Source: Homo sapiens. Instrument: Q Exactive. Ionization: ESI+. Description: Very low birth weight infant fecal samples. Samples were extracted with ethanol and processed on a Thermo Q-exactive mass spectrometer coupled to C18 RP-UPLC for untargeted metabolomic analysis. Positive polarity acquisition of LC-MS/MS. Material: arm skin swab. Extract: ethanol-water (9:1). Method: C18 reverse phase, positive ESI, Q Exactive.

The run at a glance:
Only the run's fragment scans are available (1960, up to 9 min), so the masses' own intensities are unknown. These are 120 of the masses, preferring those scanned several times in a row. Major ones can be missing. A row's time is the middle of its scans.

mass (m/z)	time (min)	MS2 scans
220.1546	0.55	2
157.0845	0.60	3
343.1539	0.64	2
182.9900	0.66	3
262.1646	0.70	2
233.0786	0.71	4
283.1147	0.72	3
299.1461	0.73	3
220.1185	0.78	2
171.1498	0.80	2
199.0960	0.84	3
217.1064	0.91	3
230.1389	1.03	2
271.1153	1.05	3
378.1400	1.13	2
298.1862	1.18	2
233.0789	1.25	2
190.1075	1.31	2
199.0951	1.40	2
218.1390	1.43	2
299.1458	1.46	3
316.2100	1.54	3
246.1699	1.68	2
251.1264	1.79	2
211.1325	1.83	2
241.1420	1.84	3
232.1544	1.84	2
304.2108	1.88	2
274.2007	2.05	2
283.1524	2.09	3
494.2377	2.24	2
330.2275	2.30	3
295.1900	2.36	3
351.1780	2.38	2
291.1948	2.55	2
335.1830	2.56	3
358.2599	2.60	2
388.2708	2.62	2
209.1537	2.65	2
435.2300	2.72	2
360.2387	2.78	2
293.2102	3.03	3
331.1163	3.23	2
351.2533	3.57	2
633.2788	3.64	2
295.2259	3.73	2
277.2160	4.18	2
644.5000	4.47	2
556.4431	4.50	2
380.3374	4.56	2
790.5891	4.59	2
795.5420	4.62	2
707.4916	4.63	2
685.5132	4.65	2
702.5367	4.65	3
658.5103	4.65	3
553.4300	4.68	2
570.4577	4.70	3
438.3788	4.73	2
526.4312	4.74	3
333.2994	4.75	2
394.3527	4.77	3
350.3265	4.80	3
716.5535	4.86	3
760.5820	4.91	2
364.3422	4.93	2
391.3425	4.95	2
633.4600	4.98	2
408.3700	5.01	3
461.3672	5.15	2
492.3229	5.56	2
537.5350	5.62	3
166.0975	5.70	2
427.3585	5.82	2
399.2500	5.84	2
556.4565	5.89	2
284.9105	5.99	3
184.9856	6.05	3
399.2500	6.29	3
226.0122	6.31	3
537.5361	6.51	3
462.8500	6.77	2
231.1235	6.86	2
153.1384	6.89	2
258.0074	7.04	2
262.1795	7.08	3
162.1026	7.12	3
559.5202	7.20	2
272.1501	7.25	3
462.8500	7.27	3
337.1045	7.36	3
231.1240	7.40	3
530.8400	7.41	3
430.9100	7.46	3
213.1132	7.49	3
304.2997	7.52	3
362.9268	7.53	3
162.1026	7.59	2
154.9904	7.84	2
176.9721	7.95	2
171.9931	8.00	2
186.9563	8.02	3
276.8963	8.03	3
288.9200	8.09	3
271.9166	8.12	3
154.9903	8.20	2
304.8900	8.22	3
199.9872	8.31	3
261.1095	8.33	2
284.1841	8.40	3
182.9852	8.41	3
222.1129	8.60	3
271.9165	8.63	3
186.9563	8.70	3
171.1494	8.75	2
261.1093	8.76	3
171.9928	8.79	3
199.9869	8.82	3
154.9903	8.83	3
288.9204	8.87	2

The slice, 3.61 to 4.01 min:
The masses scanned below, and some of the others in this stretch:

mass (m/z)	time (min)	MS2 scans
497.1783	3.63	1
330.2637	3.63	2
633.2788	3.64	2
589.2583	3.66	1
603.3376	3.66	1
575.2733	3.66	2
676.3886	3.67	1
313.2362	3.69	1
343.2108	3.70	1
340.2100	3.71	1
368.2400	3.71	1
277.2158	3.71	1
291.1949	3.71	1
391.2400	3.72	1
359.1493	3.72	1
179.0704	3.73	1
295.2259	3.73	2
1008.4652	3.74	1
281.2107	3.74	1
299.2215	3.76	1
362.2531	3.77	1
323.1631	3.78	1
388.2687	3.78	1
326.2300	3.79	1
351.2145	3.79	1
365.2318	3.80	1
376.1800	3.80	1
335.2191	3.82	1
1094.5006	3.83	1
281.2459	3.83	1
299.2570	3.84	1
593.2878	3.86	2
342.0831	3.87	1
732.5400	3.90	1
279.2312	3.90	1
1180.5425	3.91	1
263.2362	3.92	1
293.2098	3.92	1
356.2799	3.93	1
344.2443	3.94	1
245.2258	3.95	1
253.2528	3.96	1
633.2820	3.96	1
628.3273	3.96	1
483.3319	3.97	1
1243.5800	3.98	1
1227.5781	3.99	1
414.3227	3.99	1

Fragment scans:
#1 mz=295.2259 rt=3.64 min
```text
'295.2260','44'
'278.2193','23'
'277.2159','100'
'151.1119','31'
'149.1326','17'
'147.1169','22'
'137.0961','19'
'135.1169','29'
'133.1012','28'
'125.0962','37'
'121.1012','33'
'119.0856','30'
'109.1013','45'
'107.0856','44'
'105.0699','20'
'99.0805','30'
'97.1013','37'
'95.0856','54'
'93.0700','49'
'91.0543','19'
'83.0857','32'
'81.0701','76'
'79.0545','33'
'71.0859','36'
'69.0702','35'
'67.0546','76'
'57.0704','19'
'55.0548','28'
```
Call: Ion formula C18H31O3+; adduct and structure open. Confidence 1.00.
Annotated peaks: 55.0548: C4H7+ | 57.0704: C4H9+ | 67.0546: C5H7+ | 69.0702: C5H9+ | 71.0859: C5H11+ | 79.0545: C6H7+ | 81.0701: C6H9+ | 83.0857: C6H11+ | 91.0543: C7H7+ | 93.0700: C7H9+ | 95.0856: C7H11+ | 97.1013: C7H13+ | 99.0805: C6H11O+ | 105.0699: C8H9+ | 107.0856: C8H11+ | 109.1013: C8H13+ | 119.0856: C9H11+ | 121.1012: C9H13+ | 125.0962: C8H13O+ | 133.1012: C10H13+ | 135.1169: C10H15+ | 137.0961: C9H13O+ | 147.1169: C11H15+ | 149.1326: C11H17+ | 151.1119: C10H15O+ | 277.2159: C18H29O2+ (H2O lost) | 295.2260: precursor

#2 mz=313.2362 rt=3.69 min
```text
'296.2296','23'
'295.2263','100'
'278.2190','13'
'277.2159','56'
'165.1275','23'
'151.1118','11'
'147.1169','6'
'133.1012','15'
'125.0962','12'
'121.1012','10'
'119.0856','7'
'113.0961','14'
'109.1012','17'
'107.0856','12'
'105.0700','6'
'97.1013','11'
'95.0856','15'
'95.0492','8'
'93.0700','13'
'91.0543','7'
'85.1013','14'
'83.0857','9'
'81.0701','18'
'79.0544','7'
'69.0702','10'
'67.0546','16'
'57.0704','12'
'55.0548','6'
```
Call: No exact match. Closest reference: FA 18:2;O3 ([M+H-H2O]+ 311.2217), shifted by +2.0157 (+H2). That gives C18H33O4+. The formula is firmer than the structure.
Annotated peaks: 55.0548: C4H7+ | 57.0704: C4H9+ | 67.0546: C5H7+ | 69.0702: C5H9+ | 79.0544: C6H7+ | 81.0701: C6H9+ | 83.0857: C6H11+ | 85.1013: C6H13+ | 91.0543: C7H7+ | 93.0700: C7H9+ | 95.0492: C6H7O+ | 95.0856: C7H11+ | 97.1013: C7H13+ | 105.0700: C8H9+ | 107.0856: C8H11+ | 109.1012: C8H13+ | 113.0961: C7H13O+ | 119.0856: C9H11+ | 121.1012: C9H13+ | 125.0962: C8H13O+ | 133.1012: C10H13+ | 147.1169: C11H15+ | 151.1118: C10H15O+ | 165.1275: C11H17O+ | 277.2159: C18H29O2+ (2 H2O lost) | 295.2263: C18H31O3+ (H2O lost)

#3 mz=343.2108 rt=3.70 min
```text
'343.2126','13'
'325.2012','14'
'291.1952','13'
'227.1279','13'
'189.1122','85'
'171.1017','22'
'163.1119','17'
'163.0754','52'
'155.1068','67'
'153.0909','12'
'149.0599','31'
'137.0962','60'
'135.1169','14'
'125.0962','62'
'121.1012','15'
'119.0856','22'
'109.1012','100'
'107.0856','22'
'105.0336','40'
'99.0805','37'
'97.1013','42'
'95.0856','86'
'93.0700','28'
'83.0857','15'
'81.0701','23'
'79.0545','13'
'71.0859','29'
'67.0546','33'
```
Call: Ion formula C18H31O6+; adduct and structure open. Confidence 0.96.
Annotated peaks: 67.0546: C5H7+ | 71.0859: C5H11+ | 79.0545: C6H7+ | 81.0701: C6H9+ | 83.0857: C6H11+ | 93.0700: C7H9+ | 95.0856: C7H11+ | 97.1013: C7H13+ | 99.0805: C6H11O+ | 105.0336: C7H5O+ | 107.0856: C8H11+ | 109.1012: C8H13+ | 119.0856: C9H11+ | 121.1012: C9H13+ | 125.0962: C8H13O+ | 135.1169: C10H15+ | 137.0962: C9H13O+ | 149.0599: C9H9O2+ | 153.0909: C9H13O2+ | 155.1068: C9H15O2+ | 163.0754: C10H11O2+ | 163.1119: C11H15O+ | 171.1017: C9H15O3+ | 189.1122: C9H17O4+ | 227.1279: C12H19O4+ | 325.2012: C18H29O5+ (H2O lost) | 343.2126: precursor

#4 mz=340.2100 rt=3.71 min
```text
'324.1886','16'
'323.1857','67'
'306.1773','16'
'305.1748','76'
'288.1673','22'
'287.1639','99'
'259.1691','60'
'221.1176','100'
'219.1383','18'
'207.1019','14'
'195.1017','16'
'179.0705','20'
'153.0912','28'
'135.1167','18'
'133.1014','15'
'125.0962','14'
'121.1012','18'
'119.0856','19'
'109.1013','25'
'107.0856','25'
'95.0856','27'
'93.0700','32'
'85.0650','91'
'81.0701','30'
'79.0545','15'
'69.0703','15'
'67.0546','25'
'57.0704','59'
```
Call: Likely formula C18H26O5 ([M+NH4]+, ion C18H30NO5+). Confidence 0.98.
Annotated peaks: 57.0704: C4H9+ | 67.0546: C5H7+ | 69.0703: C5H9+ | 79.0545: C6H7+ | 81.0701: C6H9+ | 85.0650: C5H9O+ | 93.0700: C7H9+ | 95.0856: C7H11+ | 107.0856: C8H11+ | 109.1013: C8H13+ | 119.0856: C9H11+ | 121.1012: C9H13+ | 125.0962: C8H13O+ | 133.1014: C10H13+ | 135.1167: C10H15+ | 153.0912: C9H13O2+ | 179.0705: C10H11O3+ | 195.1017: C11H15O3+ | 207.1019: C12H15O3+ | 219.1383: C14H19O2+ | 221.1176: C13H17O3+ | 259.1691: C17H23O2+ | 287.1639: C18H23O3+ (2 H2O + NH3 lost) | 305.1748: C18H25O4+ (H2O + NH3 lost) | 323.1857: C18H27O5+ (NH3 lost)

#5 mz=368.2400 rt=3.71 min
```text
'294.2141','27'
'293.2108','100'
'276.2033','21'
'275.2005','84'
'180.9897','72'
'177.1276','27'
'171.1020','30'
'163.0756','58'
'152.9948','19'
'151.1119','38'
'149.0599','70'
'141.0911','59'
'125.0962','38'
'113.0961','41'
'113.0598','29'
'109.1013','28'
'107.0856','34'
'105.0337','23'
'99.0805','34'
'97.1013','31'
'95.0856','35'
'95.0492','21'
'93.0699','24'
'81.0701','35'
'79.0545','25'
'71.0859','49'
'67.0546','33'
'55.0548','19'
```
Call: Ion formula probably C18H35NNaO5+. Another ion of the same compound would help confirm this. Confidence 0.71.
Annotated peaks: 55.0548: C4H7+ | 67.0546: C5H7+ | 71.0859: C5H11+ | 79.0545: C6H7+ | 81.0701: C6H9+ | 93.0699: C7H9+ | 95.0492: C6H7O+ | 95.0856: C7H11+ | 97.1013: C7H13+ | 99.0805: C6H11O+ | 105.0337: C7H5O+ | 107.0856: C8H11+ | 109.1013: C8H13+ | 113.0598: C6H9O2+ | 113.0961: C7H13O+ | 125.0962: C8H13O+ | 141.0911: C8H13O2+ | 149.0599: C9H9O2+ | 151.1119: C10H15O+ | 163.0756: C10H11O2+ | 171.1020: C9H15O3+ | 177.1276: C12H17O+ | 275.2005: C18H27O2+

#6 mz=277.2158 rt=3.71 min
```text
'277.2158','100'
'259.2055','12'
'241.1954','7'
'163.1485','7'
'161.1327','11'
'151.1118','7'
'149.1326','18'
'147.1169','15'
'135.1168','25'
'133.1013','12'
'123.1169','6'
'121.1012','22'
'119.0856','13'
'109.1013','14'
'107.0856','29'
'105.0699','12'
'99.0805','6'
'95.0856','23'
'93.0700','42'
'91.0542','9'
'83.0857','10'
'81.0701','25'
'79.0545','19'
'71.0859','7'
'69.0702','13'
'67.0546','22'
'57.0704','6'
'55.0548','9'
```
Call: Ion formula C18H29O2+; adduct and structure open. Confidence 1.00.
Annotated peaks: 55.0548: C4H7+ | 57.0704: C4H9+ | 67.0546: C5H7+ | 69.0702: C5H9+ | 71.0859: C5H11+ | 79.0545: C6H7+ | 81.0701: C6H9+ | 83.0857: C6H11+ | 91.0542: C7H7+ | 93.0700: C7H9+ | 95.0856: C7H11+ | 99.0805: C6H11O+ | 105.0699: C8H9+ | 107.0856: C8H11+ | 109.1013: C8H13+ | 119.0856: C9H11+ | 121.1012: C9H13+ | 123.1169: C9H15+ | 133.1013: C10H13+ | 135.1168: C10H15+ | 147.1169: C11H15+ | 149.1326: C11H17+ | 151.1118: C10H15O+ | 161.1327: C12H17+ | 163.1485: C12H19+ | 241.1954: C18H25+ (2 H2O lost) | 259.2055: C18H27O+ (H2O lost) | 277.2158: precursor

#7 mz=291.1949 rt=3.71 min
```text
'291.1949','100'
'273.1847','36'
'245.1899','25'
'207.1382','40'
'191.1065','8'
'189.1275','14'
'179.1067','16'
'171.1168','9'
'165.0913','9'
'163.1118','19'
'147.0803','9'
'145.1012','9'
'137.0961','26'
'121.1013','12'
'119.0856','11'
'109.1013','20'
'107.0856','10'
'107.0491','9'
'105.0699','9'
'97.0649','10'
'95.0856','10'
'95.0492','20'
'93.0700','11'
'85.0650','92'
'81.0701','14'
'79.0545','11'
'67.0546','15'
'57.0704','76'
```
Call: Ion formula C18H27O3+; adduct and structure open. Confidence 0.99.
Annotated peaks: 57.0704: C4H9+ | 67.0546: C5H7+ | 79.0545: C6H7+ | 81.0701: C6H9+ | 85.0650: C5H9O+ | 93.0700: C7H9+ | 95.0492: C6H7O+ | 95.0856: C7H11+ | 97.0649: C6H9O+ | 105.0699: C8H9+ | 107.0491: C7H7O+ | 107.0856: C8H11+ | 109.1013: C8H13+ | 119.0856: C9H11+ | 121.1013: C9H13+ | 137.0961: C9H13O+ | 145.1012: C11H13+ | 147.0803: C10H11O+ | 163.1118: C11H15O+ | 165.0913: C10H13O2+ | 171.1168: C13H15+ | 179.1067: C11H15O2+ | 189.1275: C13H17O+ | 191.1065: C12H15O2+ | 207.1382: C13H19O2+ (C5H8O lost) | 245.1899: C17H25O+ (CH2O2 lost) | 273.1847: C18H25O2+ (H2O lost) | 291.1949: precursor

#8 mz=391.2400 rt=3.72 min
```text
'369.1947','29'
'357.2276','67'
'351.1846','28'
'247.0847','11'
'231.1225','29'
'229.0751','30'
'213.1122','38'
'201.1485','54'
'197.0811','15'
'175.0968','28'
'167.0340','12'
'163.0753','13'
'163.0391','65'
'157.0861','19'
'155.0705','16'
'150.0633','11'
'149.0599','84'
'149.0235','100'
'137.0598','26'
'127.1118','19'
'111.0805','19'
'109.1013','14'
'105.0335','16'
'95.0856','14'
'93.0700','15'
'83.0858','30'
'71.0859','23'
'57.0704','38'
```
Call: Low-mass fragments fit 109.1013 C8H13+, 95.0856 C7H11+, 93.0700 C7H9+, 83.0858 C6H11+, 71.0859 C5H11+, 57.0704 C4H9+. Formula: undetermined. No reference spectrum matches.

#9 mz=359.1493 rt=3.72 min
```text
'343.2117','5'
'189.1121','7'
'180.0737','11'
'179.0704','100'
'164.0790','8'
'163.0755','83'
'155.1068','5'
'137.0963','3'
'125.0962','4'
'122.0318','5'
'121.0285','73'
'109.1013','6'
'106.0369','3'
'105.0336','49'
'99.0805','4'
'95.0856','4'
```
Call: Likely formula C20H22O6 ([M+H]+, ion C20H23O6+). Confidence 0.99. Class: Benzene and substituted derivatives.
Annotated peaks: 95.0856: C7H11+ | 99.0805: C6H11O+ | 105.0336: C7H5O+ | 109.1013: C8H13+ | 121.0285: C7H5O2+ | 125.0962: C8H13O+ | 155.1068: C9H15O2+ | 163.0755: C10H11O2+ | 179.0704: C10H11O3+ | 189.1121: C9H17O4+

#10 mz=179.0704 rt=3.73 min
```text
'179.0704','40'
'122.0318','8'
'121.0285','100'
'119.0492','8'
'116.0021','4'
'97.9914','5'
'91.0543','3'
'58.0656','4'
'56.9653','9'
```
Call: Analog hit: 4-Hydroxycoumarin | O=c1cc(O)c2ccccc2o1 | [M+H]+ | delta +16.0313 | +CH4. That gives C10H10O3 ([M+H]+). The formula is firmer than the structure.
Annotated peaks: 91.0543: C7H7+ (C3H4O3 lost) | 119.0492: C8H7O+ (C2H4O2 lost) | 121.0285: C7H5O2+ (C3H6O lost) | 179.0704: precursor

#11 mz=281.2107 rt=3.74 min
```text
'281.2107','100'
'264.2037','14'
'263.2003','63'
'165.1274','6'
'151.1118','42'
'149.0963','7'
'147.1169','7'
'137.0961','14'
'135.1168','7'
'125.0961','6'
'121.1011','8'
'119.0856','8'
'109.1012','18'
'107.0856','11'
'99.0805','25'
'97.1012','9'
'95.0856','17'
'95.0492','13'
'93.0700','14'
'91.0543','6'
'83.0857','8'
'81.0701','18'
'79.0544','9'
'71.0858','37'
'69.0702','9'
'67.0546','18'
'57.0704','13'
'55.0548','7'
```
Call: Level 3: related to FA 18:2;O, with -CH4 (-16.0313 Da). Likely C17H28O3, observed as [M+H]+. The scaffold is a hypothesis.
Annotated peaks: 55.0548: C4H7+ | 57.0704: C4H9+ | 67.0546: C5H7+ | 69.0702: C5H9+ | 71.0858: C5H11+ | 79.0544: C6H7+ | 81.0701: C6H9+ | 83.0857: C6H11+ | 91.0543: C7H7+ | 93.0700: C7H9+ | 95.0492: C6H7O+ | 95.0856: C7H11+ | 97.1012: C7H13+ | 99.0805: C6H11O+ | 107.0856: C8H11+ | 109.1012: C8H13+ | 119.0856: C9H11+ | 121.1011: C9H13+ | 125.0961: C8H13O+ | 135.1168: C10H15+ | 137.0961: C9H13O+ | 147.1169: C11H15+ | 149.0963: C10H13O+ | 151.1118: C10H15O+ | 165.1274: C11H17O+ | 263.2003: C17H27O2+ (H2O lost) | 281.2107: precursor

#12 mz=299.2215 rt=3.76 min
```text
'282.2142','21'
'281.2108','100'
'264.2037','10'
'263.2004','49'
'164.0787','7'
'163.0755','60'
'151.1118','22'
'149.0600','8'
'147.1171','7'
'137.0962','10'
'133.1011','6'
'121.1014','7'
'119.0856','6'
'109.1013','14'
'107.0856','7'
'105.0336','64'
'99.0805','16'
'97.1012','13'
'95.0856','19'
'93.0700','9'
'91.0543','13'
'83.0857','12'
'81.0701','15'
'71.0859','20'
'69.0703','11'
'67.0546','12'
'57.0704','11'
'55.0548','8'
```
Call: Likely formula C17H30O4 ([M+H]+, ion C17H31O4+). Confidence 0.86.
Annotated peaks: 55.0548: C4H7+ | 57.0704: C4H9+ | 67.0546: C5H7+ | 69.0703: C5H9+ | 71.0859: C5H11+ | 81.0701: C6H9+ | 83.0857: C6H11+ | 91.0543: C7H7+ | 93.0700: C7H9+ | 95.0856: C7H11+ | 97.1012: C7H13+ | 99.0805: C6H11O+ | 105.0336: C7H5O+ | 107.0856: C8H11+ | 109.1013: C8H13+ | 119.0856: C9H11+ | 121.1014: C9H13+ | 133.1011: C10H13+ | 137.0962: C9H13O+ | 147.1171: C11H15+ | 149.0600: C9H9O2+ | 151.1118: C10H15O+ | 163.0755: C10H11O2+ | 263.2004: C17H27O2+ (2 H2O lost) | 281.2108: C17H29O3+ (H2O lost)

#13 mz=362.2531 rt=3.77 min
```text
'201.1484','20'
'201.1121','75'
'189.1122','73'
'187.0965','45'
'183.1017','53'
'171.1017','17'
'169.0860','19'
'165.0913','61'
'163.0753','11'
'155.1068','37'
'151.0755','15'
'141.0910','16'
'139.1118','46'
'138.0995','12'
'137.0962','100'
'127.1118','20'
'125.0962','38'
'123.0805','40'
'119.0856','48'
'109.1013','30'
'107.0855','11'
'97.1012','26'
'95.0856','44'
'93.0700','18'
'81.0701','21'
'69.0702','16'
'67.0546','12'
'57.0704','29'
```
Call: Likely formula C18H32O6 ([M+NH4]+, ion C18H36NO6+). Confidence 0.99.
Annotated peaks: 57.0704: C4H9+ | 67.0546: C5H7+ | 69.0702: C5H9+ | 81.0701: C6H9+ | 93.0700: C7H9+ | 95.0856: C7H11+ | 97.1012: C7H13+ | 107.0855: C8H11+ | 109.1013: C8H13+ | 119.0856: C9H11+ | 123.0805: C8H11O+ | 125.0962: C8H13O+ | 127.1118: C8H15O+ | 137.0962: C9H13O+ | 139.1118: C9H15O+ | 141.0910: C8H13O2+ | 151.0755: C9H11O2+ | 155.1068: C9H15O2+ | 163.0753: C10H11O2+ | 165.0913: C10H13O2+ | 169.0860: C9H13O3+ | 171.1017: C9H15O3+ | 183.1017: C10H15O3+ | 187.0965: C9H15O4+ | 189.1122: C9H17O4+ | 201.1121: C10H17O4+ | 201.1484: C11H21O3+

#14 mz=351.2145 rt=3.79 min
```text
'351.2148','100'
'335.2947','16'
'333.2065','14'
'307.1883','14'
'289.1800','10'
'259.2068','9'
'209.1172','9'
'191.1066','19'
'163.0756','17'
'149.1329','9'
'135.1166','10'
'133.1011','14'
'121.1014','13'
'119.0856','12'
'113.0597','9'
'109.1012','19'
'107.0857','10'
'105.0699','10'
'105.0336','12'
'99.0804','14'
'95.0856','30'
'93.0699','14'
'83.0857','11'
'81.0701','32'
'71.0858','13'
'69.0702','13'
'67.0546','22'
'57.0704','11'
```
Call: Ion formula probably C20H31O5+. Confidence 0.68.
Annotated peaks: 57.0704: C4H9+ | 67.0546: C5H7+ | 69.0702: C5H9+ | 71.0858: C5H11+ | 81.0701: C6H9+ | 83.0857: C6H11+ | 93.0699: C7H9+ | 95.0856: C7H11+ | 99.0804: C6H11O+ | 105.0336: C7H5O+ | 105.0699: C8H9+ | 107.0857: C8H11+ | 109.1012: C8H13+ | 113.0597: C6H9O2+ | 119.0856: C9H11+ | 121.1014: C9H13+ | 133.1011: C10H13+ | 135.1166: C10H15+ | 149.1329: C11H17+ | 163.0756: C10H11O2+ | 191.1066: C12H15O2+ | 209.1172: C12H17O3+ | 259.2068: C18H27O+ (C2H4O4 lost) | 289.1800: C18H25O3+ (C2H6O2 lost) | 333.2065: C20H29O4+ (H2O lost) | 351.2148: precursor

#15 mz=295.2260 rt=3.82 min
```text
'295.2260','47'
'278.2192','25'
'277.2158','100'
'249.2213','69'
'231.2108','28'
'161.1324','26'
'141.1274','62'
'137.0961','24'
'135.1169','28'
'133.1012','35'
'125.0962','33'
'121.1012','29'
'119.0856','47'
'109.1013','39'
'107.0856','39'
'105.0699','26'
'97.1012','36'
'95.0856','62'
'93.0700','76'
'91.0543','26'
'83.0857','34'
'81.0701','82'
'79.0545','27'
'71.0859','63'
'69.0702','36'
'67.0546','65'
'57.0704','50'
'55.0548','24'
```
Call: Ion formula C18H31O3+; adduct and structure open. Confidence 1.00.
Annotated peaks: 55.0548: C4H7+ | 57.0704: C4H9+ | 67.0546: C5H7+ | 69.0702: C5H9+ | 71.0859: C5H11+ | 79.0545: C6H7+ | 81.0701: C6H9+ | 83.0857: C6H11+ | 91.0543: C7H7+ | 93.0700: C7H9+ | 95.0856: C7H11+ | 97.1012: C7H13+ | 105.0699: C8H9+ | 107.0856: C8H11+ | 109.1013: C8H13+ | 119.0856: C9H11+ | 121.1012: C9H13+ | 125.0962: C8H13O+ | 133.1012: C10H13+ | 135.1169: C10H15+ | 137.0961: C9H13O+ | 141.1274: C9H17O+ | 161.1324: C12H17+ | 231.2108: C17H27+ (CH2O2 + H2O lost) | 249.2213: C17H29O+ (CH2O2 lost) | 277.2158: C18H29O2+ (H2O lost) | 295.2260: precursor

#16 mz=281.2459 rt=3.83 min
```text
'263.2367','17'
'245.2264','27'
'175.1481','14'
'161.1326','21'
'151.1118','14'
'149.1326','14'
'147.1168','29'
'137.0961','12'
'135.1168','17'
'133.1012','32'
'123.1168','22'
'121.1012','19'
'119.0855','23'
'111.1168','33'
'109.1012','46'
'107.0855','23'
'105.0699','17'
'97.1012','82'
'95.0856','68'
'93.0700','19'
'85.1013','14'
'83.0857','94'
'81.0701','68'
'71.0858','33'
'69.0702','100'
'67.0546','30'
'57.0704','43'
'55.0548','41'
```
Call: Ion formula C18H33O2+; adduct and structure open. Confidence 1.00.
Annotated peaks: 55.0548: C4H7+ | 57.0704: C4H9+ | 67.0546: C5H7+ | 69.0702: C5H9+ | 71.0858: C5H11+ | 81.0701: C6H9+ | 83.0857: C6H11+ | 85.1013: C6H13+ | 93.0700: C7H9+ | 95.0856: C7H11+ | 97.1012: C7H13+ | 105.0699: C8H9+ | 107.0855: C8H11+ | 109.1012: C8H13+ | 111.1168: C8H15+ | 119.0855: C9H11+ | 121.1012: C9H13+ | 123.1168: C9H15+ | 133.1012: C10H13+ | 135.1168: C10H15+ | 137.0961: C9H13O+ | 147.1168: C11H15+ | 149.1326: C11H17+ | 151.1118: C10H15O+ | 245.2264: C18H29+ (2 H2O lost) | 263.2367: C18H31O+ (H2O lost)

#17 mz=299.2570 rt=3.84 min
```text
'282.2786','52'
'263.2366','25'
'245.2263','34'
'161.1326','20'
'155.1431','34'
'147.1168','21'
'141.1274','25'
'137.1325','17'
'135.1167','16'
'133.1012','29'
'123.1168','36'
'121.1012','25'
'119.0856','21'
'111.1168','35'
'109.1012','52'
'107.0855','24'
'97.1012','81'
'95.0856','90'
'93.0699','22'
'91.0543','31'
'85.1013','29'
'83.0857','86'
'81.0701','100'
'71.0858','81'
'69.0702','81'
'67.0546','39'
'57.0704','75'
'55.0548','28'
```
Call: Ion formula C18H35O3+; adduct and structure open. Confidence 1.00. Class: Fatty Acyls.
Annotated peaks: 55.0548: C4H7+ | 57.0704: C4H9+ | 67.0546: C5H7+ | 69.0702: C5H9+ | 71.0858: C5H11+ | 81.0701: C6H9+ | 83.0857: C6H11+ | 85.1013: C6H13+ | 91.0543: C7H7+ | 93.0699: C7H9+ | 95.0856: C7H11+ | 97.1012: C7H13+ | 107.0855: C8H11+ | 109.1012: C8H13+ | 111.1168: C8H15+ | 119.0856: C9H11+ | 121.1012: C9H13+ | 123.1168: C9H15+ | 133.1012: C10H13+ | 135.1167: C10H15+ | 137.1325: C10H17+ | 141.1274: C9H17O+ | 147.1168: C11H15+ | 155.1431: C10H19O+ | 161.1326: C12H17+ | 245.2263: C18H29+ (3 H2O lost) | 263.2366: C18H31O+ (2 H2O lost)

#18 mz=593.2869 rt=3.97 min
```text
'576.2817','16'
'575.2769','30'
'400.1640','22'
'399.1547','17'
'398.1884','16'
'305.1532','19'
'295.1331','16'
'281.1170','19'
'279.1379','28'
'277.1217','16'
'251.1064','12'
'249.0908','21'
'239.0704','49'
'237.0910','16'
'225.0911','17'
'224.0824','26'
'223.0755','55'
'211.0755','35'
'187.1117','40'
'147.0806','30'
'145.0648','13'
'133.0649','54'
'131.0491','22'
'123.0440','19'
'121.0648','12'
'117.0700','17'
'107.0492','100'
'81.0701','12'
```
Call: Mass differences fit H2O to 575.2769. Low-mass fragments fit 117.0700 C9H9+, 81.0701 C6H9+. Candidate ion formulas, none certain: C33H41N2O8+, score 0.19. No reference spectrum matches.

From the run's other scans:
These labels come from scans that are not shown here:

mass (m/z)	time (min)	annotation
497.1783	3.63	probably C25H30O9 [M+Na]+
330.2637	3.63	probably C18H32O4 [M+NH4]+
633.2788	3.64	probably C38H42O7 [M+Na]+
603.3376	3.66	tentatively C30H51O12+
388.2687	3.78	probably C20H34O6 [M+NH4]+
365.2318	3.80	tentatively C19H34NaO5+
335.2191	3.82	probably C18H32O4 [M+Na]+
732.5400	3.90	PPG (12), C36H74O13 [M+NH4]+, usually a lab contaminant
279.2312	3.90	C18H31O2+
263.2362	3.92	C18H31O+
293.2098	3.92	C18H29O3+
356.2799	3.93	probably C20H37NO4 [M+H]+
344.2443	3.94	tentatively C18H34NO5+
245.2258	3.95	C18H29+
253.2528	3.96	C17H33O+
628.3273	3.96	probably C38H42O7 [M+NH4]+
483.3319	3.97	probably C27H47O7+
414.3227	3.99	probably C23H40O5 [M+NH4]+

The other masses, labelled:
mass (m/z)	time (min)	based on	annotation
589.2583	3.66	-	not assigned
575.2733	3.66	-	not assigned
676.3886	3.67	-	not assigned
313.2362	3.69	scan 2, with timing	probably [M+H]+ of the molecule that gives 330.2637 (C18H32O4)
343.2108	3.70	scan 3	C18H31O6+
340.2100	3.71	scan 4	probably C18H26O5 [M+NH4]+
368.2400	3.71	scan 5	tentatively C18H35NNaO5+
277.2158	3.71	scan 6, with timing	probably [M+H-2H2O]+ of the molecule that gives 330.2637 (C18H32O4)
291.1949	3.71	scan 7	C18H27O3+
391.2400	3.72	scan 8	not assigned
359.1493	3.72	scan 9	probably C20H22O6 [M+H]+
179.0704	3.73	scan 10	probably C10H10O3 [M+H]+
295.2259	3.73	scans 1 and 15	C18H31O3+
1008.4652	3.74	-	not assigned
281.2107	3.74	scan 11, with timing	probably [M+H-H2O]+ of the molecule that gives 299.2215 (C17H30O4)
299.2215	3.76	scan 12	probably C17H30O4 [M+H]+
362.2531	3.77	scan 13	probably C18H32O6 [M+NH4]+
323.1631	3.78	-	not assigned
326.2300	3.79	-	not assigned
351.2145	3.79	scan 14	tentatively C20H31O5+
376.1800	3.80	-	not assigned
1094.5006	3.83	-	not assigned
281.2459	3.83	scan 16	C18H33O2+
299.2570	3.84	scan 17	C18H35O3+
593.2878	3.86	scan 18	not assigned
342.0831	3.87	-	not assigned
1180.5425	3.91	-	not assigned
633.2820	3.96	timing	probably [M+Na]+ of the molecule that gives 628.3273 (C38H42O7)
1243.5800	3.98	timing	probably [2M+Na]+ of the molecule that gives 628.3273 (C38H42O7)
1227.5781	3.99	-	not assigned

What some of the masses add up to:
- At 3.63 min, 3 masses probably come from one molecule, C18H32O4: 330.2637 [M+NH4]+, 313.2362 [M+H]+ and 277.2158 [M+H-2H2O]+.
- At 3.76 min, 2 masses probably come from one molecule, C17H30O4: 299.2215 [M+H]+ and 281.2107 [M+H-H2O]+.
- At 3.96 min, 3 masses probably come from one molecule, C38H42O7: 628.3273 [M+NH4]+, 633.2820 [M+Na]+ and 1243.5800 [2M+Na]+.